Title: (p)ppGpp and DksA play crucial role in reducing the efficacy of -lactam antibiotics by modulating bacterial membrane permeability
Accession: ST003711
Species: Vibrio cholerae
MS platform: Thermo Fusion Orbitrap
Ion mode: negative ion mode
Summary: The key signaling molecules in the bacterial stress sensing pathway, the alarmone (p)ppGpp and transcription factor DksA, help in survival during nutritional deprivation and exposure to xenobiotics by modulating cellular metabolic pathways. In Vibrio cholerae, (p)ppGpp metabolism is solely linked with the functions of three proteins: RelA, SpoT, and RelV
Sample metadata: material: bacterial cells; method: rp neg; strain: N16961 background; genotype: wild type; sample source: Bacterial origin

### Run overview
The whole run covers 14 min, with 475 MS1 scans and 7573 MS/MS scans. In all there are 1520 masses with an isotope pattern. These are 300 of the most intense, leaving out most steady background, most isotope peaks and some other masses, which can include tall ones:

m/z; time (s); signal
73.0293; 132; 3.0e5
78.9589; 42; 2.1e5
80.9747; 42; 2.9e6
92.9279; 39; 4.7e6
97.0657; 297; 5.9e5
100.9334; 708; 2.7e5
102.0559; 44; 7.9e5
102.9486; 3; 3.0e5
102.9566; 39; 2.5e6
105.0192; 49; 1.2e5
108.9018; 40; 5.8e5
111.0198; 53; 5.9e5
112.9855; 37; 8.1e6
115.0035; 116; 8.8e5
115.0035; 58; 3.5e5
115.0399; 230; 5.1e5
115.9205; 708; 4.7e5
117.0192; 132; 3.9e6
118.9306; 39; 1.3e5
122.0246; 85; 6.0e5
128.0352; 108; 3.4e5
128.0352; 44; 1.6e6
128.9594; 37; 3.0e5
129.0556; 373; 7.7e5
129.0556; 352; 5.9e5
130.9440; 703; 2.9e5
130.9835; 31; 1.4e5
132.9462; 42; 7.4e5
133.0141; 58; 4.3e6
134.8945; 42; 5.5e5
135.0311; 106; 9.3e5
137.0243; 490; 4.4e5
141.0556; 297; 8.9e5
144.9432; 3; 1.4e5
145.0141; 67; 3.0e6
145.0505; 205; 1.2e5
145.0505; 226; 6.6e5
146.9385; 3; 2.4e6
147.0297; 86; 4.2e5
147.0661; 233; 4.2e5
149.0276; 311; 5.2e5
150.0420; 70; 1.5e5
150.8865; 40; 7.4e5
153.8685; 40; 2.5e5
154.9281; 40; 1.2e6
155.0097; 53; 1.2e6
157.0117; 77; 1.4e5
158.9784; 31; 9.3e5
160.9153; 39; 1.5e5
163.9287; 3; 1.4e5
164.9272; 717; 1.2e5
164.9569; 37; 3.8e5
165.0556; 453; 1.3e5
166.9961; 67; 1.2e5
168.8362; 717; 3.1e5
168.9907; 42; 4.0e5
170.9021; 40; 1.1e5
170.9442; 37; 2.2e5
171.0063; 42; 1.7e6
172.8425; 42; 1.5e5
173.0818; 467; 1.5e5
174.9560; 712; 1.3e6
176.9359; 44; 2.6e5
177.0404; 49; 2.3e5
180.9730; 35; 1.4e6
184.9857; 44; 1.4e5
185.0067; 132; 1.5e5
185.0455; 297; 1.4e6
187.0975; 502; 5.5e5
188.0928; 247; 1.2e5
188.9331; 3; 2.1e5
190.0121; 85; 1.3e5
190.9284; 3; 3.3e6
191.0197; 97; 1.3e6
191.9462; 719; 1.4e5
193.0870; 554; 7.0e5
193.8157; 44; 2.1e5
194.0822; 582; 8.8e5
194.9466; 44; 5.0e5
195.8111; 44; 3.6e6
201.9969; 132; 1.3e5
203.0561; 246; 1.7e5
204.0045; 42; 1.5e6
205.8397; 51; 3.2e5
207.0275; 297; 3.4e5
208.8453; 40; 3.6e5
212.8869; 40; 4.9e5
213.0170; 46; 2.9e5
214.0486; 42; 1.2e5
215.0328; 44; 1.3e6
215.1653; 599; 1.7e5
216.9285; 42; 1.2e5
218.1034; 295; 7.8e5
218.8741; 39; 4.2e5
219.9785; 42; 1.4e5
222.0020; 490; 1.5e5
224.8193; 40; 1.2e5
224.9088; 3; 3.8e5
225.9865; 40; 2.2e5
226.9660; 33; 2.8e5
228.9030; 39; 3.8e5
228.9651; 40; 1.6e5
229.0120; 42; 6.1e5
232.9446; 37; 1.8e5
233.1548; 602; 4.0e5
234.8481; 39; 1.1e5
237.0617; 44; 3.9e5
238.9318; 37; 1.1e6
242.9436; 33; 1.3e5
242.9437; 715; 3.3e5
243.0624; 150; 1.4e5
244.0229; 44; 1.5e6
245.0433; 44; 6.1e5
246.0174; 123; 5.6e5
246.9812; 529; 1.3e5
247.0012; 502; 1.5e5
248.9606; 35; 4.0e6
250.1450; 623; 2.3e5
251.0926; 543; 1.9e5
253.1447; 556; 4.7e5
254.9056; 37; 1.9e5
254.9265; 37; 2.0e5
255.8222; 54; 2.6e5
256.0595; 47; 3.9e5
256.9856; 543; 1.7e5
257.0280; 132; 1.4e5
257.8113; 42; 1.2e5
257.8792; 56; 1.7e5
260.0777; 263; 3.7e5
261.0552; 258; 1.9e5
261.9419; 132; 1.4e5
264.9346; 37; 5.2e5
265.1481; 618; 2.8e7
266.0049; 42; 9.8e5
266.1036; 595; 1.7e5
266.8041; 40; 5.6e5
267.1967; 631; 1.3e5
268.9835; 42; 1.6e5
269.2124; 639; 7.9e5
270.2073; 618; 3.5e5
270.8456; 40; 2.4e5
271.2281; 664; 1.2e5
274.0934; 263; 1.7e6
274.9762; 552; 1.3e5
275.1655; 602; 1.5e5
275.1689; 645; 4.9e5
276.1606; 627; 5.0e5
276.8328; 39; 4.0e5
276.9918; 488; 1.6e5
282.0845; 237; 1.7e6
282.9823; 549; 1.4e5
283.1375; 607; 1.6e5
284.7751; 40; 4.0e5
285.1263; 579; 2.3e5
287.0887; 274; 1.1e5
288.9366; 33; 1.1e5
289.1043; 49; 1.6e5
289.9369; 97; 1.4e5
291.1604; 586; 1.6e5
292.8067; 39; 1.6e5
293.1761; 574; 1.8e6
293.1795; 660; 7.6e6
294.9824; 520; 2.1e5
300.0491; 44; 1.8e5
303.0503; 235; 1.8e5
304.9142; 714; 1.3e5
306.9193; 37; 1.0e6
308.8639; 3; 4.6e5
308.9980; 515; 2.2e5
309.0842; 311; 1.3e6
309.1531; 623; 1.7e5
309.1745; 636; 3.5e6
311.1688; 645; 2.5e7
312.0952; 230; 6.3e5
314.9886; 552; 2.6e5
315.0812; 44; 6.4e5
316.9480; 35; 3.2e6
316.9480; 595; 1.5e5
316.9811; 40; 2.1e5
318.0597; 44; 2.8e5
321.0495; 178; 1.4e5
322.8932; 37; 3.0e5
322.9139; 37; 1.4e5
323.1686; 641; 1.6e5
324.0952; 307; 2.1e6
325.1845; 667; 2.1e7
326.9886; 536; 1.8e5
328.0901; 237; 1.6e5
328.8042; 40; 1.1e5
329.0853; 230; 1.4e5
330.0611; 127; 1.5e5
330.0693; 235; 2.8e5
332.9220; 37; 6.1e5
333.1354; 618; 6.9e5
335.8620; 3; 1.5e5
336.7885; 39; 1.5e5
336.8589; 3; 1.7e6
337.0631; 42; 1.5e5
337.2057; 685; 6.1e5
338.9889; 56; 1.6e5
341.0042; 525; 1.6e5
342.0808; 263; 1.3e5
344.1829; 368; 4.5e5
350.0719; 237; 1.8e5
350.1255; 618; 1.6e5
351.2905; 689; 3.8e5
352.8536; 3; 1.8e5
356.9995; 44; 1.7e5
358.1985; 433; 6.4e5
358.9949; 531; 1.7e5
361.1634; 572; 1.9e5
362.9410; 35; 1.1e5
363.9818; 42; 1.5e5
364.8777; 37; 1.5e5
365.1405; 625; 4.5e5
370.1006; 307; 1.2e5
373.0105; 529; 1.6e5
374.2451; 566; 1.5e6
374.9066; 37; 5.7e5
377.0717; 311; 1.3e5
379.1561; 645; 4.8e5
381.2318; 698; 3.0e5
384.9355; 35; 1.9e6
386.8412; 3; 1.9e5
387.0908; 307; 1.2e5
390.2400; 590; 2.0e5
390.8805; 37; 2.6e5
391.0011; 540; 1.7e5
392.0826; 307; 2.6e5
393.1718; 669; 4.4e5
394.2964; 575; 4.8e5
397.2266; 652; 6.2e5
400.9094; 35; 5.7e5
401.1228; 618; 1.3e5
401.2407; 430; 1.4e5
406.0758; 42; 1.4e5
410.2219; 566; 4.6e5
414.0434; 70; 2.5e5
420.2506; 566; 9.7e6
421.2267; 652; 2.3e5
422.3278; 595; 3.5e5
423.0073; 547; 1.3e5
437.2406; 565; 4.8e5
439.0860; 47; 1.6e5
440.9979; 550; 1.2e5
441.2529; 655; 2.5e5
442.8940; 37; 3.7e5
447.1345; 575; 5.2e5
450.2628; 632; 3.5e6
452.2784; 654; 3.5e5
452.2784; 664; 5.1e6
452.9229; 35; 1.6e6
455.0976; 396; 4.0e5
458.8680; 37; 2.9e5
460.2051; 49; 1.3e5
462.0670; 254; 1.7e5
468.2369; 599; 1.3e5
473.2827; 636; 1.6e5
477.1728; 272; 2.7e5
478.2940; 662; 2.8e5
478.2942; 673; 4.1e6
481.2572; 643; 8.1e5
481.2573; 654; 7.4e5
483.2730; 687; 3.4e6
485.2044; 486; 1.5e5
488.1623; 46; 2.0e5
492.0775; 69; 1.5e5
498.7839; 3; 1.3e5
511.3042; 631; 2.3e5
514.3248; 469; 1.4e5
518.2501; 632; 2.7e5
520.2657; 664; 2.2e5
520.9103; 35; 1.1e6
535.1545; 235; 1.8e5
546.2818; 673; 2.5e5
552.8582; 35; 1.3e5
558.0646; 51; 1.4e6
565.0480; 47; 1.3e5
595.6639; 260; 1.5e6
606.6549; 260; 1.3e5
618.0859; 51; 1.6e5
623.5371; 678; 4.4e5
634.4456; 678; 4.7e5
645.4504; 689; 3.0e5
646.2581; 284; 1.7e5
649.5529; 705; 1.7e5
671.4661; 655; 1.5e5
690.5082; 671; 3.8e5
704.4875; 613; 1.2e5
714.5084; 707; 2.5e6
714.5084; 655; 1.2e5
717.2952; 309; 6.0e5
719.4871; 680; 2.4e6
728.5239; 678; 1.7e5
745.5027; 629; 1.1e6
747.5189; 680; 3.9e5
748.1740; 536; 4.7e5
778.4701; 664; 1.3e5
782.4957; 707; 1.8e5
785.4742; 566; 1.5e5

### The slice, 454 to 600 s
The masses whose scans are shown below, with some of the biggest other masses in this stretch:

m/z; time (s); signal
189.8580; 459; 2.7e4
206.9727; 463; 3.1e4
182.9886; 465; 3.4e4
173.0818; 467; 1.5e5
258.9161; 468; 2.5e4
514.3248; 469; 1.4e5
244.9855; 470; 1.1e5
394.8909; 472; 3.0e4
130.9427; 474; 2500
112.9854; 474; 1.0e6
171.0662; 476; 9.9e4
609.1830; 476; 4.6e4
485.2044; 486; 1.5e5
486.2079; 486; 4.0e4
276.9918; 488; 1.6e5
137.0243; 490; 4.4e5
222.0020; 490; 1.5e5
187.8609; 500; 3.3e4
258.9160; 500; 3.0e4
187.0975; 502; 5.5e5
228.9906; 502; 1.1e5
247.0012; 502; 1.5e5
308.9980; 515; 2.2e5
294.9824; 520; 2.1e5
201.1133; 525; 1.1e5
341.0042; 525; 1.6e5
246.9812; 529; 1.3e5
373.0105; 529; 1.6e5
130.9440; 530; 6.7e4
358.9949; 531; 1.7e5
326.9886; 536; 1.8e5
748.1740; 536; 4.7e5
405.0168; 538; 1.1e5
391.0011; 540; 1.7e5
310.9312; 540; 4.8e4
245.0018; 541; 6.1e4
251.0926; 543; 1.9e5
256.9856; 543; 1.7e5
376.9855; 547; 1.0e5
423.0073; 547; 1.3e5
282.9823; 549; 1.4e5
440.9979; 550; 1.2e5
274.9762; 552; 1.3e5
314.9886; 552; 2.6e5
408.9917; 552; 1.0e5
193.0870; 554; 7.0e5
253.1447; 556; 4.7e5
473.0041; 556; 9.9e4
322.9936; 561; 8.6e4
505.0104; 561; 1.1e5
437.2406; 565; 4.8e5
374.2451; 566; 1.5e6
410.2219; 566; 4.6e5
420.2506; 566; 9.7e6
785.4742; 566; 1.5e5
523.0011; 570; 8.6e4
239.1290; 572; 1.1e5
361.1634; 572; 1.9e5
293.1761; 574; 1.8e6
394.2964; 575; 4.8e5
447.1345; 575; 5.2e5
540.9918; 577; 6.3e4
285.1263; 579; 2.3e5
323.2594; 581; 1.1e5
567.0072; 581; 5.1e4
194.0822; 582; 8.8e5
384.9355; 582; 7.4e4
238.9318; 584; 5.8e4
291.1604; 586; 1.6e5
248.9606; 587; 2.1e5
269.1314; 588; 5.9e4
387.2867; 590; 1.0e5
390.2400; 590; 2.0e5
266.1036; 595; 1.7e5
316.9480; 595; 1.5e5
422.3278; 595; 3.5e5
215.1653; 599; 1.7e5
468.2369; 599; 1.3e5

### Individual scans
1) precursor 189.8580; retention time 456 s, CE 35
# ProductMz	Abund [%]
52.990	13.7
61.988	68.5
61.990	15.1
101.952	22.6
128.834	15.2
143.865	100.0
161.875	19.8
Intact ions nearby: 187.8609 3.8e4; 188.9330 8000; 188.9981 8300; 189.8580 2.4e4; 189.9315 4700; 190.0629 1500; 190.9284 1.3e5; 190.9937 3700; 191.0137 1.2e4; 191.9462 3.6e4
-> Likely inorganic or metal-containing ion. A better scan would help confirm this. Estimated probability 0.78.

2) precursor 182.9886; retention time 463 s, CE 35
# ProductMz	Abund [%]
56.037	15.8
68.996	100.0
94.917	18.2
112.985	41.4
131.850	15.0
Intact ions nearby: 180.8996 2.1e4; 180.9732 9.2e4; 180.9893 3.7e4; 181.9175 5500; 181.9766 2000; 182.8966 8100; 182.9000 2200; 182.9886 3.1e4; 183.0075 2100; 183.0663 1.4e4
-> Composition C3HF6O2-; not identified further. Estimated probability 0.92. Class: Organooxygen compounds.
Peak formulas, by exact mass: 112.985: C2F3O2- loss of CHF3; 68.996: CF3-

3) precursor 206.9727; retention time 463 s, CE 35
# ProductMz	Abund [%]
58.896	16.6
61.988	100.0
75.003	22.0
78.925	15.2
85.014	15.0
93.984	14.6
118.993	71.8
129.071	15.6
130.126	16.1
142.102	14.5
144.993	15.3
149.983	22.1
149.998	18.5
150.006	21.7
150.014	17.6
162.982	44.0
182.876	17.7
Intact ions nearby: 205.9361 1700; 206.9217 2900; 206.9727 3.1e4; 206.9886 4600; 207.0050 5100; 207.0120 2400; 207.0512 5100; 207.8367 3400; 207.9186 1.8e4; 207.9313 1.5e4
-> Likely inorganic or metal-containing ion. A better scan would help confirm this. Estimated probability 0.78.

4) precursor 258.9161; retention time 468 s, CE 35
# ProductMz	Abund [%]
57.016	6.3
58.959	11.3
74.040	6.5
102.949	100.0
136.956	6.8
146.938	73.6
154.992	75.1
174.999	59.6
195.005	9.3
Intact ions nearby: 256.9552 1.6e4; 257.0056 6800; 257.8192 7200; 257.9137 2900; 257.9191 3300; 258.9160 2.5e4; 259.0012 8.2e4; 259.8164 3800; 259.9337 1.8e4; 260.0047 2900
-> Likely inorganic or metal-containing ion. Estimated probability 0.80. The spectrum may be mixed.

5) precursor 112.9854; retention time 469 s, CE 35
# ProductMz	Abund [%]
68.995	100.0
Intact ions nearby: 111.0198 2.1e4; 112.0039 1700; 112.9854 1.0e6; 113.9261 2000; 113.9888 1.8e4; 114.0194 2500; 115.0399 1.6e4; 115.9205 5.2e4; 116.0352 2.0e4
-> Composition C2F3O2-; not identified further. Possibly formed in the source. Estimated probability 0.97.
Peak formulas, by exact mass: 68.995: CF3- loss of CO2

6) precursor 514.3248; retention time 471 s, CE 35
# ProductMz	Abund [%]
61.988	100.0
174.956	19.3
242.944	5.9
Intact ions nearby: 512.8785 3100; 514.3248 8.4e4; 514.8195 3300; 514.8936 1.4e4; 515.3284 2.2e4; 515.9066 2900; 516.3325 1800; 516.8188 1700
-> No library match. Candidate ion formulas, none certain: C23H48NO11-, score 0.09.

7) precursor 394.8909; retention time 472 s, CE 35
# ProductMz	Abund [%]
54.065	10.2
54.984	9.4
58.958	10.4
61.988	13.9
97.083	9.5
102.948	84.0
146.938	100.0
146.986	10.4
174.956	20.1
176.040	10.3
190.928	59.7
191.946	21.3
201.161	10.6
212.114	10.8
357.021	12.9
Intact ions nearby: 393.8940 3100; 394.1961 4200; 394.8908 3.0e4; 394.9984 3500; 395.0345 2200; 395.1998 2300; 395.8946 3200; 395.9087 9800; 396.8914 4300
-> Likely inorganic or metal-containing ion. Estimated probability 0.80.

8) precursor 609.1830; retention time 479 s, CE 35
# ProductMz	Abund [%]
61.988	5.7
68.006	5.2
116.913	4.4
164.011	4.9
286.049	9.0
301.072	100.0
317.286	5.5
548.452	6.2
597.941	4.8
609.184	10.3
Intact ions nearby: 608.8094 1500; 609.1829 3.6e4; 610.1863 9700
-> Likely Hesperidin, COc1ccc(C2CC(=O)c3c(O)cc(OC4OC(COC5OC(C)C(O)C(O)C5O)C(O)C(O)C4O)cc3O2)cc1O or a close isomer (C28H34O15, [M-H]-). Estimated probability 0.89. Class: Flavonoids.
Peak formulas, by exact mass: 609.184: precursor; 301.072: C16H13O6-
Ranked candidates for C28H34O15 [M-H]-: Hesperidin, COc1ccc(C2CC(=O)c3c(O)cc(OC4OC(COC5OC(C)C(O)C(O)C5O)C(O)C(O)C4O)cc3O2)cc1O: 16%; Neohesperidin, COc1ccc(C2CC(=O)c3c(O)cc(OC4OC(CO)C(O)C(O)C4OC4OC(C)C(O)C(O)C4O)cc3O2)cc1O: 9%; Clematin, COc1cc(C2CC(=O)c3c(O)cc(OC4OC(COC5OC(C)C(O)C(O)C5O)C(O)C(O)C4O)cc3O2)ccc1O: 3%; other: 72%

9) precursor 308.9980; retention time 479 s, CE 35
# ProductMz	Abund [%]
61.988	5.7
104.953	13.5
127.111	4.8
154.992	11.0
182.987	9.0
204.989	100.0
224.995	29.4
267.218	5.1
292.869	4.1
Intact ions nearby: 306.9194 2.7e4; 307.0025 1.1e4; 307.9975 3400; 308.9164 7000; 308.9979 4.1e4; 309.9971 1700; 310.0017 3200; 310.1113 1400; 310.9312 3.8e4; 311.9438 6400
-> Ion C7H5F7NaO4-, likely [M-H+HCOONa]- of C6H5F7O2; structure open. This ion alone may not settle the call. Estimated probability 0.91.
Peak formulas, by exact mass: 224.995: C6H3F5NaO2- loss of CH2F2O2; 182.987: C6F5O-

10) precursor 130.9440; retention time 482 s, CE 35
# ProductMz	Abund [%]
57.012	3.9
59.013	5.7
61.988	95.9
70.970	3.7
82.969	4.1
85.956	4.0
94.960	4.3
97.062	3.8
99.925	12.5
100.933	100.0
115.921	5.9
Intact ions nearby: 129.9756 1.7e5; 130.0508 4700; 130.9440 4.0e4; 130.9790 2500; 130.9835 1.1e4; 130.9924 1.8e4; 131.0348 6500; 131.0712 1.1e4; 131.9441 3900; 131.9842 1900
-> Likely inorganic or metal-containing ion. Estimated probability 0.80. The spectrum may be mixed.

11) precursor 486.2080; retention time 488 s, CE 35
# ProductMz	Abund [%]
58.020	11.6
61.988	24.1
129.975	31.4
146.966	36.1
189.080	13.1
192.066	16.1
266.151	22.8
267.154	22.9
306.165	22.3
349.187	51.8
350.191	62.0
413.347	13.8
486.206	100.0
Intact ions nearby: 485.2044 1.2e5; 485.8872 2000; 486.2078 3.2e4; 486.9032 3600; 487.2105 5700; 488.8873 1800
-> Composition C24H29N4O7-; not identified further. What was isolated is the M+1 isotope of that ion.

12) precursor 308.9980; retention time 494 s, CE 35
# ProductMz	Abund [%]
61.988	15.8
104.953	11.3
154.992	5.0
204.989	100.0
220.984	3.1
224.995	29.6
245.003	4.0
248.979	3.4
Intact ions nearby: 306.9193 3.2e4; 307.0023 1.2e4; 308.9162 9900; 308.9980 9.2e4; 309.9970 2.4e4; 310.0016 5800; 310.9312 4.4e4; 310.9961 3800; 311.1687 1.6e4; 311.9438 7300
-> Composition C7H5F7NaO4-; not identified further. This ion alone may not settle the call. Estimated probability 0.94.
Peak formulas, by exact mass: 224.995: C6H3F5NaO2- loss of CH2F2O2

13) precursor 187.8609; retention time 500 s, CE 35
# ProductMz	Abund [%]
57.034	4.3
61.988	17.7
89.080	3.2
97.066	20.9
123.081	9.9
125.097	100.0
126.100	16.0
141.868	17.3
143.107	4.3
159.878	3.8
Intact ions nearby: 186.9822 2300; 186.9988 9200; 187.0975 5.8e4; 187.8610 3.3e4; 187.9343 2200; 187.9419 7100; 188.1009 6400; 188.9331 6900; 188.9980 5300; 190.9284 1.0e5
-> Likely inorganic or metal-containing ion. A better scan would help confirm this. Estimated probability 0.78.

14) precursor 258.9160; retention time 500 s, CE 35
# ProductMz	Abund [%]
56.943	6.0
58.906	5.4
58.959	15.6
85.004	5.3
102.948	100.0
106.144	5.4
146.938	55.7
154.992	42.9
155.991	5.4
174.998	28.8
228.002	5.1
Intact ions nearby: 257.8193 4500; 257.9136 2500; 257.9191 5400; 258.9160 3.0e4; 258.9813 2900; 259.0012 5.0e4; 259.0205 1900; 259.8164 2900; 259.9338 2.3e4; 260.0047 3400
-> Likely inorganic or metal-containing ion. Estimated probability 0.80. The spectrum may be mixed.

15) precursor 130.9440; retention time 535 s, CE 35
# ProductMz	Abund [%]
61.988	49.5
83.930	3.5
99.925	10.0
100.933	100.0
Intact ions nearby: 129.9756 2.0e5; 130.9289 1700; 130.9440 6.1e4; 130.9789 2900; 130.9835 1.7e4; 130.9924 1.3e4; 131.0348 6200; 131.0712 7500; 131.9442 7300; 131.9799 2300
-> Likely inorganic or metal-containing ion. Estimated probability 0.80.

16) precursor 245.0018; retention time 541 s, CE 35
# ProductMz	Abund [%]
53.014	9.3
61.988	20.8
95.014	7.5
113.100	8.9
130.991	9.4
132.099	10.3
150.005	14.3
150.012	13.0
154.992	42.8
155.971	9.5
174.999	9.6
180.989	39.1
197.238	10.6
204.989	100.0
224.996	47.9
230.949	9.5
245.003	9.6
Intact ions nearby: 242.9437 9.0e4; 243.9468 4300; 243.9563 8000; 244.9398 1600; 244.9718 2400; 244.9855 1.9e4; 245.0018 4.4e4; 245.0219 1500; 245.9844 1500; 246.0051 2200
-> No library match. Formula: undetermined. Mass differences fit HF to 224.996.

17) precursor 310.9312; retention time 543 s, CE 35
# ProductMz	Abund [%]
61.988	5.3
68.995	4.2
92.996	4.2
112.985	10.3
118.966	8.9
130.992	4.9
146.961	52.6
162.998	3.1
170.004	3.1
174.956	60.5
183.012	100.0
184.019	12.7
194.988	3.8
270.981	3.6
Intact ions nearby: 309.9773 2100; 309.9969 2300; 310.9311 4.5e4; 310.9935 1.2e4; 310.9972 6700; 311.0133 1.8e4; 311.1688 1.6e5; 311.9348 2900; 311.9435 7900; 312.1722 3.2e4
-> Likely inorganic or metal-containing ion. Estimated probability 0.80. The spectrum may be mixed.

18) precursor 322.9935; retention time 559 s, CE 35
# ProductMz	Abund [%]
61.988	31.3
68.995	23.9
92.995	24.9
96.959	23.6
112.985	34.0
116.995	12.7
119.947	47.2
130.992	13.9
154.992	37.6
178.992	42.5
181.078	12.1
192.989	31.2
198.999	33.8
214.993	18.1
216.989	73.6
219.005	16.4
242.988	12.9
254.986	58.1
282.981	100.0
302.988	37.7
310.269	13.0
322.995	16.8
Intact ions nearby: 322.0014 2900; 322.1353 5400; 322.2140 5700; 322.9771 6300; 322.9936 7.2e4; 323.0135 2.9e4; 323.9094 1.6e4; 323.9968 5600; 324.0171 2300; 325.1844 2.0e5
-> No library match. Formula: undetermined. Mass differences fit HF to 302.988.

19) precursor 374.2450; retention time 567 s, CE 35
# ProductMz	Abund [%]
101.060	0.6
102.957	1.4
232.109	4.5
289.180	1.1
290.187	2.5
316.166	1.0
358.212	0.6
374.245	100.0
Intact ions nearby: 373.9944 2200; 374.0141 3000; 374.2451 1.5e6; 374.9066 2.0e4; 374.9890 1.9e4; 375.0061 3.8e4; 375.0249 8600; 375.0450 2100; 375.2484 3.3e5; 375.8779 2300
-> Tentatively CC(C)(C)C(=O)Nc1cc(NC(=O)C(C)(C)C)cc(NC(=O)C(C)(C)C)c1 (C21H33N3O3, [M-H]-). Estimated probability 0.65. Class: Benzene and substituted derivatives.
Peak formulas, by exact mass: 374.245: precursor; 316.166: C17H22N3O3- loss of C4H10; 290.187: C16H24N3O2- loss of C5H8O; 289.180: C18H25O3- loss of C3H7N3; 232.109: C12H14N3O2-; 101.060: C5H9O2-
Ranked candidates for C21H33N3O3 [M-H]-: CC(C)(C)C(=O)Nc1cc(NC(=O)C(C)(C)C)cc(NC(=O)C(C)(C)C)c1: 65%; CC(C)(C)C(=O)Nc1ccc(NC(=O)C(C)(C)C)c(NC(=O)C(C)(C)C)c1: 3%; other: 32%

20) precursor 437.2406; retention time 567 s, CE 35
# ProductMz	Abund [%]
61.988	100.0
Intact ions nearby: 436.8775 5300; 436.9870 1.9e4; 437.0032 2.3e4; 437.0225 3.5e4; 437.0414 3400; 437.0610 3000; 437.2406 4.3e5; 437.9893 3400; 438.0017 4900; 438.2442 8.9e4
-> Elutes with scan 19, and together they fit one molecule, C21H33N3O3, as [M-H]- there and [M+NO3]- here. Without that clue: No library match. Candidate ion formulas, none certain: C21H33N4O6-, score 0.55.

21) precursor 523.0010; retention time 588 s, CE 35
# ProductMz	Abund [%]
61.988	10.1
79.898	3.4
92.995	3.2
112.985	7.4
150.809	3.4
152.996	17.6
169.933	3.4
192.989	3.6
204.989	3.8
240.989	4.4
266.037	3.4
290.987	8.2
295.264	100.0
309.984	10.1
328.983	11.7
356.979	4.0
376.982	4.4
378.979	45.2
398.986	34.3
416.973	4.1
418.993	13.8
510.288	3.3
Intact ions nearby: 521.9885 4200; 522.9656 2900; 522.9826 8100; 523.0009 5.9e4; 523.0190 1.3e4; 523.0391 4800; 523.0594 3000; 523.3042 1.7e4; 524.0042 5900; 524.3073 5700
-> Likely inorganic or metal-containing ion. Estimated probability 0.80.

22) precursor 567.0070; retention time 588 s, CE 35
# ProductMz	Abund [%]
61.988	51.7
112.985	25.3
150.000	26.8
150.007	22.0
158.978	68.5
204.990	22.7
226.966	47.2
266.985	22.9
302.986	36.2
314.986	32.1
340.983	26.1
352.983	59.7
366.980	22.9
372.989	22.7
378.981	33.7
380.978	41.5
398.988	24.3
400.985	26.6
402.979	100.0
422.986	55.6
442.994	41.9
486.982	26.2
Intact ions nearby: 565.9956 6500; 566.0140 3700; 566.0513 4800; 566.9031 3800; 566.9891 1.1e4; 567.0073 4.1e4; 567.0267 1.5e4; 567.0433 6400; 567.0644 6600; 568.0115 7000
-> Likely inorganic or metal-containing ion. Estimated probability 0.65. The spectrum may be mixed.

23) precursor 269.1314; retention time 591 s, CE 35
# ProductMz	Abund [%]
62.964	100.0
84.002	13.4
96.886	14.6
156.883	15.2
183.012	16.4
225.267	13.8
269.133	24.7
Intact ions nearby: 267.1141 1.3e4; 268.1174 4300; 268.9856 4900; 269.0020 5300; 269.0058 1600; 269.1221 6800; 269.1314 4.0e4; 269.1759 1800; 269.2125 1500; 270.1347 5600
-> Best ion formula, uncertain: C14H22O3P-. A better scan would help confirm this. Estimated probability 0.77.

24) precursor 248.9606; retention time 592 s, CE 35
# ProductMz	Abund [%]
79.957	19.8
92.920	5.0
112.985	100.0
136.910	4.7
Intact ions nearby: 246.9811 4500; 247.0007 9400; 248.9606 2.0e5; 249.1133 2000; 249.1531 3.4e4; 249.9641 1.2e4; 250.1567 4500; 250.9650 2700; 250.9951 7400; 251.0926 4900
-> Likely inorganic or metal-containing ion. A better scan would help confirm this. Estimated probability 0.78.

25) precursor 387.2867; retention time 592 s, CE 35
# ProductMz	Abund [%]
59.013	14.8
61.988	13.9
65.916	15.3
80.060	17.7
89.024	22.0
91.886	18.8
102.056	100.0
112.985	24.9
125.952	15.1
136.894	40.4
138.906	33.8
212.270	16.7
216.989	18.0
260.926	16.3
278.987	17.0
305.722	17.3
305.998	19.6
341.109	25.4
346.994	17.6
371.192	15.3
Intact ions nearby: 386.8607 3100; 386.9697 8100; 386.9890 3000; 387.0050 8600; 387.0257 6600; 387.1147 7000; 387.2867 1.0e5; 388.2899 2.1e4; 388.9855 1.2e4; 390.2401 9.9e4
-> Best ion formula, uncertain: C20H39N2O5-. A better scan would help confirm this. Much of the strong signal is not assigned to this ion.

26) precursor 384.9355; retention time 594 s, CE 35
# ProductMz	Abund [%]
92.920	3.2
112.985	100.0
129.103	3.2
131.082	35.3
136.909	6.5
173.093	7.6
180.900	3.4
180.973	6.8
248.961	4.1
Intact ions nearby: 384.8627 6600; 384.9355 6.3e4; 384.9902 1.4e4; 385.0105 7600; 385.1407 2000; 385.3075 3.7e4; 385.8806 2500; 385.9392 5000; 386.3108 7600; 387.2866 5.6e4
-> Likely salt cluster ion: C6O6F9Na2-. Estimated probability 0.94. The spectrum may be mixed.

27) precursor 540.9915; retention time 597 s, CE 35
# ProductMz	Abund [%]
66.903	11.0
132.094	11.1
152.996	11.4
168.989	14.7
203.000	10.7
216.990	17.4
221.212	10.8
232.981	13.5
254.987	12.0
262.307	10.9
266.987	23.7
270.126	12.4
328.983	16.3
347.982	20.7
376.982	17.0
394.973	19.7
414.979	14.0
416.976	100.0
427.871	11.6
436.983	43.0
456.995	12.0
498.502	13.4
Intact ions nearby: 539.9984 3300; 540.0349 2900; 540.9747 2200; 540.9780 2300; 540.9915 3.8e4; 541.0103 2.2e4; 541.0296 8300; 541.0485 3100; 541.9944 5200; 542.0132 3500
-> Likely inorganic or metal-containing ion. Estimated probability 0.65. The spectrum may be mixed.

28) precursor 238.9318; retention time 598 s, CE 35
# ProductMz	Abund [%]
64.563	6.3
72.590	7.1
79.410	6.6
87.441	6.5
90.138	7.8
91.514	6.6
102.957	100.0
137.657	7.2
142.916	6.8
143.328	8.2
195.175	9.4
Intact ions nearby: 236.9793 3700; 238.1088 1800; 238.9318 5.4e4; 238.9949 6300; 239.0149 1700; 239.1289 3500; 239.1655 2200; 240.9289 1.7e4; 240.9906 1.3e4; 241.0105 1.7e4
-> Likely salt cluster ion: C3H3O6ClNa3-. A better scan would help confirm this. Estimated probability 0.93.

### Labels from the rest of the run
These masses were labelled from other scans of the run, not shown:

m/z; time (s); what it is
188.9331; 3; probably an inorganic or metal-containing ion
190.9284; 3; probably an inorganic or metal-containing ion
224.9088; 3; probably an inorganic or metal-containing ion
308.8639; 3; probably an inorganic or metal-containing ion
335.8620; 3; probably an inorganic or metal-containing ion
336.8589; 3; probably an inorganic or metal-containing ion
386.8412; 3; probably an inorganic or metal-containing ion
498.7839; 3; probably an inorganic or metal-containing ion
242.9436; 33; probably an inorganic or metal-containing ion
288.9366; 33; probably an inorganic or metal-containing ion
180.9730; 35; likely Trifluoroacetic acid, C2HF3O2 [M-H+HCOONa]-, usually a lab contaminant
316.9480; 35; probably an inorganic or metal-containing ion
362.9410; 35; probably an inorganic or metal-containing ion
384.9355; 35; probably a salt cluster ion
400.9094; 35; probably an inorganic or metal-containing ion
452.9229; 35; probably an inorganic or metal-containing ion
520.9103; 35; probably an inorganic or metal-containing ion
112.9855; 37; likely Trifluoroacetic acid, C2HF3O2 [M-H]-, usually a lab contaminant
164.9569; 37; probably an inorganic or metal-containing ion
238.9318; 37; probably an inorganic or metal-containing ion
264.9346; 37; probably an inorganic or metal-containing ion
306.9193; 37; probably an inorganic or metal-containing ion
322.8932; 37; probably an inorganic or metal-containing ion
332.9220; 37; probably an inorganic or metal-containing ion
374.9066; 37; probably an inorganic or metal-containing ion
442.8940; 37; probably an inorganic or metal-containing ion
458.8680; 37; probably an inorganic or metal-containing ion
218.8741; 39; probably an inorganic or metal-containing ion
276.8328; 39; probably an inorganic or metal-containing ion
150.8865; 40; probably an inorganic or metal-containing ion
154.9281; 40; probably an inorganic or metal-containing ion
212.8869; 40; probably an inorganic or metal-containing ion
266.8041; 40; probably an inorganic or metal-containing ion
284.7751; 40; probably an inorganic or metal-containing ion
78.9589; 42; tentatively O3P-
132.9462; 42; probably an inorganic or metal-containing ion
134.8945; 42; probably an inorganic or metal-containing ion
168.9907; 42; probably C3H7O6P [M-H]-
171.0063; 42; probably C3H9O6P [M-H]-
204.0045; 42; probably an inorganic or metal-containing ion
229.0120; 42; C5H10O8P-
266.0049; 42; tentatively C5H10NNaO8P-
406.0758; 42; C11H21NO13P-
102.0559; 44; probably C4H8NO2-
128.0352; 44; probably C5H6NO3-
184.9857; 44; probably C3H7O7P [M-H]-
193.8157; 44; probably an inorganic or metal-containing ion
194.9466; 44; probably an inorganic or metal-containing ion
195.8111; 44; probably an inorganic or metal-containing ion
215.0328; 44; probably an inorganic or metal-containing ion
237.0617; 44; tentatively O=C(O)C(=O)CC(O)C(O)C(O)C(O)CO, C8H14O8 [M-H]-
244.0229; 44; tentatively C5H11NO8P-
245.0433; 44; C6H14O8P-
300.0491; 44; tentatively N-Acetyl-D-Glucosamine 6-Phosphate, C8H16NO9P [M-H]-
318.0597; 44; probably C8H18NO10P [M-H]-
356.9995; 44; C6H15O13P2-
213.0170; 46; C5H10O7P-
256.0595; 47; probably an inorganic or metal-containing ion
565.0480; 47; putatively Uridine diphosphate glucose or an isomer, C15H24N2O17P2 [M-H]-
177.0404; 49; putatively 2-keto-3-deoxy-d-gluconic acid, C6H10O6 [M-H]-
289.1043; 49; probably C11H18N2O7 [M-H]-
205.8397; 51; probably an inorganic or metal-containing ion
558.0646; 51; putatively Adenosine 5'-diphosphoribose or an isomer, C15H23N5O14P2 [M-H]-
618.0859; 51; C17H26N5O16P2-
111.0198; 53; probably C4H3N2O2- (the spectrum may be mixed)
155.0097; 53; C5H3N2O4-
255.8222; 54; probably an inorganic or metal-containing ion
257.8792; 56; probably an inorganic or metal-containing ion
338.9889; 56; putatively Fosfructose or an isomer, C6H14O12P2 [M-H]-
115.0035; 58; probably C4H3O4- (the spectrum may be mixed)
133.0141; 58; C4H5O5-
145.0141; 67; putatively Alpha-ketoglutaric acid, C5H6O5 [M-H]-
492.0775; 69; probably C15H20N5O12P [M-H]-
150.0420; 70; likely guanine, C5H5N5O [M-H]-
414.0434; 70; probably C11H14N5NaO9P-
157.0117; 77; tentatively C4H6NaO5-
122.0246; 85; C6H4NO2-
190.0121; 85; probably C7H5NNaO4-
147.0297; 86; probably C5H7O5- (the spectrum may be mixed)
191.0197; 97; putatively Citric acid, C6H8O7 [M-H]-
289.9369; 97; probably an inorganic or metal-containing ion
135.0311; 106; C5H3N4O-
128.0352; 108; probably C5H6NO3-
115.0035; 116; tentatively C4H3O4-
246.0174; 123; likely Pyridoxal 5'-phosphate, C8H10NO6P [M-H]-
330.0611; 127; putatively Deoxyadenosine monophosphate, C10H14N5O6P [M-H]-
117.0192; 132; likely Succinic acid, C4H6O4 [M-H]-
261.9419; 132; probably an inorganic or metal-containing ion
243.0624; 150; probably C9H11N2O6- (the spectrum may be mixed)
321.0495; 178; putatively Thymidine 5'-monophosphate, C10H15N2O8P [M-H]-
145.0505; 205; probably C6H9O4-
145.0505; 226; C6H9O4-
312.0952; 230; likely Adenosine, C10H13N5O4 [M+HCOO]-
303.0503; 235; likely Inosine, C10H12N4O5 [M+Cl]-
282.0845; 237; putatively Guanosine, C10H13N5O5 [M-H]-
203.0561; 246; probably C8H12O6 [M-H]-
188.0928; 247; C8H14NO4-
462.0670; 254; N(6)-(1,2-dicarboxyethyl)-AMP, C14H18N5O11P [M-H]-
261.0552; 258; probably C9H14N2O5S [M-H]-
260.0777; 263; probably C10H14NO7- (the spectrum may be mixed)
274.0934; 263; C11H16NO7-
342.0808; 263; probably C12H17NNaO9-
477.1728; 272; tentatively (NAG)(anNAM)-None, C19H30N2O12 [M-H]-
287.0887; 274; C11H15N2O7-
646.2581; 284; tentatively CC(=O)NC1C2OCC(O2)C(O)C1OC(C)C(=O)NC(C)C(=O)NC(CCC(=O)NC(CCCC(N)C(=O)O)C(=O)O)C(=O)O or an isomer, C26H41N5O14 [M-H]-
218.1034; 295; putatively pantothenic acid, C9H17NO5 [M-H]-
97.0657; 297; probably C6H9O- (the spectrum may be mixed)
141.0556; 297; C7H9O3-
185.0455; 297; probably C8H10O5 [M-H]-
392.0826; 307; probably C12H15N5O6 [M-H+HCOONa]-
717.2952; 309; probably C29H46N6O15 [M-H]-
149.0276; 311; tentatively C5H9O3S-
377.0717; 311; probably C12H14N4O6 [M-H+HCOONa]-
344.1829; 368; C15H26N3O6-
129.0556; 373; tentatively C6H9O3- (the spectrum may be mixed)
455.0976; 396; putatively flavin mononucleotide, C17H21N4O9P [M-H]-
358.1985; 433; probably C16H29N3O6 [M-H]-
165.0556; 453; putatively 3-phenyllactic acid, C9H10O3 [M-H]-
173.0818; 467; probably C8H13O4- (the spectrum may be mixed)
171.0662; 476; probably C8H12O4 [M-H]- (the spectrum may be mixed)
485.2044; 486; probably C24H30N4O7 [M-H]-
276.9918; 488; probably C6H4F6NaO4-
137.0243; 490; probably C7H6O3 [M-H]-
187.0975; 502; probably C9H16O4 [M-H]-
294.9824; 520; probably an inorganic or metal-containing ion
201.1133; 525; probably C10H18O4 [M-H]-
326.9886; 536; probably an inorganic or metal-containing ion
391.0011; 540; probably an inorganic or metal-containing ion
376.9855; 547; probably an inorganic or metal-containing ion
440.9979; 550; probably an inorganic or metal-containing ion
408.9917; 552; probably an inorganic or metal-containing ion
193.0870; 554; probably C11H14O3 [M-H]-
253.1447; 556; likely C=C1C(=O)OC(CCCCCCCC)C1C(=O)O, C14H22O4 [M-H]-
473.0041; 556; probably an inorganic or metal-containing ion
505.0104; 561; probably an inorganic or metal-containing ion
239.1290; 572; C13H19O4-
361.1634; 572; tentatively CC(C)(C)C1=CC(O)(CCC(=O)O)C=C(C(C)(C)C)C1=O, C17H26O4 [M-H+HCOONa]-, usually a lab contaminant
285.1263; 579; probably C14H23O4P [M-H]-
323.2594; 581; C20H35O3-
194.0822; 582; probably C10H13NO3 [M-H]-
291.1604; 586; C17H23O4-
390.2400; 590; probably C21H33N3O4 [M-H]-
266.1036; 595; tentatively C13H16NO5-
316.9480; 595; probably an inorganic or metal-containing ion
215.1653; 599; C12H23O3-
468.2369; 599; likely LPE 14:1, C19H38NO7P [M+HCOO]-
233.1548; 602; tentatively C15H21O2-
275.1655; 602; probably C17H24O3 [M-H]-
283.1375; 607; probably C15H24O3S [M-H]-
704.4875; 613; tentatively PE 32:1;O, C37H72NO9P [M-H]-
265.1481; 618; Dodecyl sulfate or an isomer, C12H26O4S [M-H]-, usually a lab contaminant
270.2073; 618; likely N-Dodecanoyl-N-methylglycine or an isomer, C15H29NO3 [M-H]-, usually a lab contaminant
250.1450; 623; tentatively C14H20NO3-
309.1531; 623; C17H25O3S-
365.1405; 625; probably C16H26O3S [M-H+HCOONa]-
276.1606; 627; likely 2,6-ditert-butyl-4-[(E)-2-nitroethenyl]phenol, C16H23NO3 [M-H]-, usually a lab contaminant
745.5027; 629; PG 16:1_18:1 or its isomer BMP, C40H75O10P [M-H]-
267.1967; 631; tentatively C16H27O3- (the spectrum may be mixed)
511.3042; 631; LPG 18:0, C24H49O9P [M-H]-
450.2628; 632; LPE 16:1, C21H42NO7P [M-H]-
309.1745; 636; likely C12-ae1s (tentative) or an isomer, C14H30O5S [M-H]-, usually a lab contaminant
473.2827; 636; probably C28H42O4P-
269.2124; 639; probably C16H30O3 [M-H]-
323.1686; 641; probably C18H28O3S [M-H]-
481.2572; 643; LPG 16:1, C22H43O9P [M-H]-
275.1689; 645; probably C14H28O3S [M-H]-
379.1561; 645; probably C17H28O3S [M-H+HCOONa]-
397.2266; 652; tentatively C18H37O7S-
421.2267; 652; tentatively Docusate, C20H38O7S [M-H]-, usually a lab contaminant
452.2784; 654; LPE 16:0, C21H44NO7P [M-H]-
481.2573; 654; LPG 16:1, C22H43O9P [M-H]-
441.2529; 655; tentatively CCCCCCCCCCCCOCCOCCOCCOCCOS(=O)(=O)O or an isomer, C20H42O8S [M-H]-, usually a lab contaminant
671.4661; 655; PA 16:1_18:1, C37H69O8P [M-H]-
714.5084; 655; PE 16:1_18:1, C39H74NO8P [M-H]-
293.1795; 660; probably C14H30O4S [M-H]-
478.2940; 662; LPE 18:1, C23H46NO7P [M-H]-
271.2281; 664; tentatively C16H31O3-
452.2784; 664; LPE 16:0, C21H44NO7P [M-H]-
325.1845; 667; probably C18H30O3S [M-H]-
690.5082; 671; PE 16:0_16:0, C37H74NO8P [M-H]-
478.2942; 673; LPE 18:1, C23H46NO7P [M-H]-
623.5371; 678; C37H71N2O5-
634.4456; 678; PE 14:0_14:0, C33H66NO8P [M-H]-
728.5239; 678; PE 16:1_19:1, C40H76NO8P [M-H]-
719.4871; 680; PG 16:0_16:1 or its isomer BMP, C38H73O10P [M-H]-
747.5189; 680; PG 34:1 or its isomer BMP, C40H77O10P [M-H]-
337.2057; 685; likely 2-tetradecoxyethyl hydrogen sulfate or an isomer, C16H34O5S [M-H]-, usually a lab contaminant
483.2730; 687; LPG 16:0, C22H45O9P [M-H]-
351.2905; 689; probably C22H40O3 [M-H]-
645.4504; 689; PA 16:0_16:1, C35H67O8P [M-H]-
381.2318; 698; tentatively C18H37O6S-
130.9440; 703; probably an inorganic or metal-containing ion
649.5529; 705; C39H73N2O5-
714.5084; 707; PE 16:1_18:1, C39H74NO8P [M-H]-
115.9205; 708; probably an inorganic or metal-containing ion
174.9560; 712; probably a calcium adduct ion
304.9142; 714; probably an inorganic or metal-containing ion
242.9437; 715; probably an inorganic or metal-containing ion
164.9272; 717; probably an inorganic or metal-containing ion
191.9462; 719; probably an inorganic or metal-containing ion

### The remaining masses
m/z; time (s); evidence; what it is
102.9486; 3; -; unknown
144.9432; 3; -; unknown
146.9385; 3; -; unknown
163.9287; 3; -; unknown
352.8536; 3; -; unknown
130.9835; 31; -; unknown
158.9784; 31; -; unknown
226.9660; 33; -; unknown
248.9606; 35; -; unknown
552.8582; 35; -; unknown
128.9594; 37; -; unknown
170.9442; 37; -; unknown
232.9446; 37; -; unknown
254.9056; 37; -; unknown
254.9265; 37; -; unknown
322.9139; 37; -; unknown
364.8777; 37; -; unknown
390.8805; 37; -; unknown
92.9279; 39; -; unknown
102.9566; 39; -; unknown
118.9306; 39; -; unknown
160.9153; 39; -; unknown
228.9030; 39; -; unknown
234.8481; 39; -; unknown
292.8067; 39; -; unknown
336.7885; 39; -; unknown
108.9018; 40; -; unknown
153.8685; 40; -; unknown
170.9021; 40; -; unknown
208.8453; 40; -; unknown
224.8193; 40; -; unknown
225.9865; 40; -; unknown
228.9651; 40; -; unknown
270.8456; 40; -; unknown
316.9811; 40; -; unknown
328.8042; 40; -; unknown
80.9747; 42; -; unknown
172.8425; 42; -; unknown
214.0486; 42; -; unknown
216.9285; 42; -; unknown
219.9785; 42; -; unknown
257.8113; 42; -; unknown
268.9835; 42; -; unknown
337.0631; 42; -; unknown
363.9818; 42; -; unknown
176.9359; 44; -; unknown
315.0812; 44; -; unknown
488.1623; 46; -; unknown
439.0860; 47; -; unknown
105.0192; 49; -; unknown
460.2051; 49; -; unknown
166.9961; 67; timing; probably [M+Na-2H]- of the molecule that gives 145.0141 (putatively Alpha-ketoglutaric acid)
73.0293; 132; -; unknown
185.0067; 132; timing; probably [M-H+HCOONa]- of the molecule that gives 117.0192 (likely Succinic acid)
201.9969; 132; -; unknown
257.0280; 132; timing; probably [2M+Na-2H]- of the molecule that gives 117.0192 (likely Succinic acid)
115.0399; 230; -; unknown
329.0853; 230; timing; probably [M+NO3]- of the molecule that gives 312.0952 (likely Adenosine)
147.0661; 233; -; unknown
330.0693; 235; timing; probably [M+NO3]- of the molecule that gives 303.0503 (likely Inosine)
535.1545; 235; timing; probably [2M-H]- of the molecule that gives 303.0503 (likely Inosine)
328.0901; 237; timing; probably [M+HCOO]- of the molecule that gives 282.0845 (putatively Guanosine)
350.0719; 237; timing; probably [M-H+HCOONa]- of the molecule that gives 282.0845 (putatively Guanosine)
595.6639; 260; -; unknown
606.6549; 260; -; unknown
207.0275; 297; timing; probably [M+Na-2H]- of the molecule that gives 185.0455 (C8H10O5)
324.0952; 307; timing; probably [M-H]- of the molecule that gives 392.0826 (C12H15N5O6)
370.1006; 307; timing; probably [M+HCOO]- of the molecule that gives 392.0826 (C12H15N5O6)
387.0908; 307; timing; probably [M+NO3]- of the molecule that gives 392.0826 (C12H15N5O6)
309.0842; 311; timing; probably [M-H]- of the molecule that gives 377.0717 (C12H14N4O6)
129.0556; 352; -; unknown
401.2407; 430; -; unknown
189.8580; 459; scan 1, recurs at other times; probably an inorganic or metal-containing ion (perhaps background, or a peak's tail)
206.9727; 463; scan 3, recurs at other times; probably an inorganic or metal-containing ion (perhaps background, or a peak's tail)
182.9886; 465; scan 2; C3HF6O2-
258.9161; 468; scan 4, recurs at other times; probably an inorganic or metal-containing ion (perhaps background, or a peak's tail)
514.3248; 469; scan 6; unknown
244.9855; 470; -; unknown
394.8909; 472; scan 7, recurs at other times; probably an inorganic or metal-containing ion (perhaps background, or a peak's tail)
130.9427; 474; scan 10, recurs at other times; probably an inorganic or metal-containing ion (perhaps background, or a peak's tail)
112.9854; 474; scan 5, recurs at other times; C2F3O2- (perhaps background, or a peak's tail)
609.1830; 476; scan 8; likely Hesperidin or an isomer, C28H34O15 [M-H]-
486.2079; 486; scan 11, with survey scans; probably an isotope peak of 485.2044
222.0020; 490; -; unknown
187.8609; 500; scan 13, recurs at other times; probably an inorganic or metal-containing ion (perhaps background, or a peak's tail)
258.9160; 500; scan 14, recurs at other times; probably an inorganic or metal-containing ion (perhaps background, or a peak's tail)
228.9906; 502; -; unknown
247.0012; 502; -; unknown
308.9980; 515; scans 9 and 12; probably C6H5F7O2 [M-H+HCOONa]-
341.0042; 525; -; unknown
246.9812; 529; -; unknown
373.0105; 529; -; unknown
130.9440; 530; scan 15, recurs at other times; probably an inorganic or metal-containing ion (perhaps background, or a peak's tail)
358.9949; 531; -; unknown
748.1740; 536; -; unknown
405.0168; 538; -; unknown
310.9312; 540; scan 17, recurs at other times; probably an inorganic or metal-containing ion (perhaps background, or a peak's tail)
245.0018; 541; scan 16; unknown
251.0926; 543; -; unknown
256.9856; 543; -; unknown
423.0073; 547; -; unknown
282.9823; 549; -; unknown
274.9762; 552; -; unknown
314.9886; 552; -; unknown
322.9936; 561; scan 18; unknown
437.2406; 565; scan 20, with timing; probably [M+NO3]- of the molecule that gives 374.2451 (C21H33N3O3), usually a lab contaminant
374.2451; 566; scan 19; tentatively CC(C)(C)C(=O)Nc1cc(NC(=O)C(C)(C)C)cc(NC(=O)C(C)(C)C)c1, C21H33N3O3 [M-H]-, usually a lab contaminant
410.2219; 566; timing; probably [M+Cl]- of the molecule that gives 374.2451 (C21H33N3O3), usually a lab contaminant
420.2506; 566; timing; probably [M+HCOO]- of the molecule that gives 374.2451 (C21H33N3O3), usually a lab contaminant
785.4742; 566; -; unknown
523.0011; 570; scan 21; probably an inorganic or metal-containing ion
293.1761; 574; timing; probably [M-H]- of the molecule that gives 361.1634 (tentatively CC(C)(C)C1=CC(O)(CCC(=O)O)C=C(C(C)(C)C)C1=O), usually a lab contaminant
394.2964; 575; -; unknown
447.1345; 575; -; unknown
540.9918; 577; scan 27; probably an inorganic or metal-containing ion
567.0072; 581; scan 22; probably an inorganic or metal-containing ion
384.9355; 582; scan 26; probably a salt cluster ion
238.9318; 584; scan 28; probably a salt cluster ion
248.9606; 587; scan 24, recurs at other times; probably an inorganic or metal-containing ion (perhaps background, or a peak's tail)
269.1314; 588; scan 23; tentatively C14H22O3P-
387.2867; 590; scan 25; tentatively C20H39N2O5- (the spectrum may be mixed)
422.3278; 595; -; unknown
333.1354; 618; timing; probably [M-H+HCOONa]- of the molecule that gives 265.1481 (Dodecyl sulfate or an isomer), usually a lab contaminant
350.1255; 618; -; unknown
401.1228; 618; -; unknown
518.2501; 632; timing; probably [M-H+HCOONa]- of the molecule that gives 450.2628 (LPE 16:1)
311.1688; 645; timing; probably [M-H]- of the molecule that gives 379.1561 (C17H28O3S)
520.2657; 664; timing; probably [M-H+HCOONa]- of the molecule that gives 452.2784 (LPE 16:0)
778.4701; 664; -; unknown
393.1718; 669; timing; probably [M-H+HCOONa]- of the molecule that gives 325.1845 (C18H30O3S)
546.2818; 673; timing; probably [M-H+HCOONa]- of the molecule that gives 478.2942 (LPE 18:1)
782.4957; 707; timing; probably [M-H+HCOONa]- of the molecule that gives 714.5084 (PE 16:1_18:1)
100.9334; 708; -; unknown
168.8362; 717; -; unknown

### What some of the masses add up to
- At 67 s, 2 masses probably come from one molecule, putatively Alpha-ketoglutaric acid (C5H6O5): 145.0141 [M-H]- and 166.9961 [M+Na-2H]-.
- At 132 s, 3 masses probably come from one molecule, likely Succinic acid (C4H6O4): 117.0192 [M-H]-, 185.0067 [M-H+HCOONa]- and 257.0280 [2M+Na-2H]-.
- At 230 s, 2 masses probably come from one molecule, likely Adenosine (C10H13N5O4): 312.0952 [M+HCOO]- and 329.0853 [M+NO3]-.
- At 235 s, 3 masses probably come from one molecule, likely Inosine (C10H12N4O5): 303.0503 [M+Cl]-, 330.0693 [M+NO3]- and 535.1545 [2M-H]-.
- At 237 s, 3 masses probably come from one molecule, putatively Guanosine (C10H13N5O5): 282.0845 [M-H]-, 328.0901 [M+HCOO]- and 350.0719 [M-H+HCOONa]-.
- At 297 s, 2 masses probably come from one molecule, C8H10O5: 185.0455 [M-H]- and 207.0275 [M+Na-2H]-.
- At 307 s, 4 masses probably come from one molecule, C12H15N5O6: 392.0826 [M-H+HCOONa]-, 324.0952 [M-H]-, 370.1006 [M+HCOO]- and 387.0908 [M+NO3]-.
- At 311 s, 2 masses probably come from one molecule, C12H14N4O6: 377.0717 [M-H+HCOONa]- and 309.0842 [M-H]-.
- At 566 s, 4 masses probably come from one molecule, tentatively CC(C)(C)C(=O)Nc1cc(NC(=O)C(C)(C)C)cc(NC(=O)C(C)(C)C)c1 (C21H33N3O3), usually a lab contaminant: 374.2451 [M-H]-, 420.2506 [M+HCOO]-, 410.2219 [M+Cl]- and 437.2406 [M+NO3]-.
- At 572 s, 2 masses probably come from one molecule, tentatively CC(C)(C)C1=CC(O)(CCC(=O)O)C=C(C(C)(C)C)C1=O (C17H26O4), usually a lab contaminant: 361.1634 [M-H+HCOONa]- and 293.1761 [M-H]-.
- At 618 s, 2 masses probably come from one molecule, Dodecyl sulfate or an isomer (C12H26O4S), usually a lab contaminant: 265.1481 [M-H]- and 333.1354 [M-H+HCOONa]-.
- At 632 s, 2 masses probably come from one molecule, LPE 16:1 (C21H42NO7P): 450.2628 [M-H]- and 518.2501 [M-H+HCOONa]-.
- At 645 s, 2 masses probably come from one molecule, C17H28O3S: 379.1561 [M-H+HCOONa]- and 311.1688 [M-H]-.
- At 664 s, 2 masses probably come from one molecule, LPE 16:0 (C21H44NO7P): 452.2784 [M-H]- and 520.2657 [M-H+HCOONa]-.
- At 667 s, 2 masses probably come from one molecule, C18H30O3S: 325.1845 [M-H]- and 393.1718 [M-H+HCOONa]-.
- At 673 s, 2 masses probably come from one molecule, LPE 18:1 (C23H46NO7P): 478.2942 [M-H]- and 546.2818 [M-H+HCOONa]-.
- At 707 s, 2 masses probably come from one molecule, PE 16:1_18:1 (C39H74NO8P): 714.5084 [M-H]- and 782.4957 [M-H+HCOONa]-.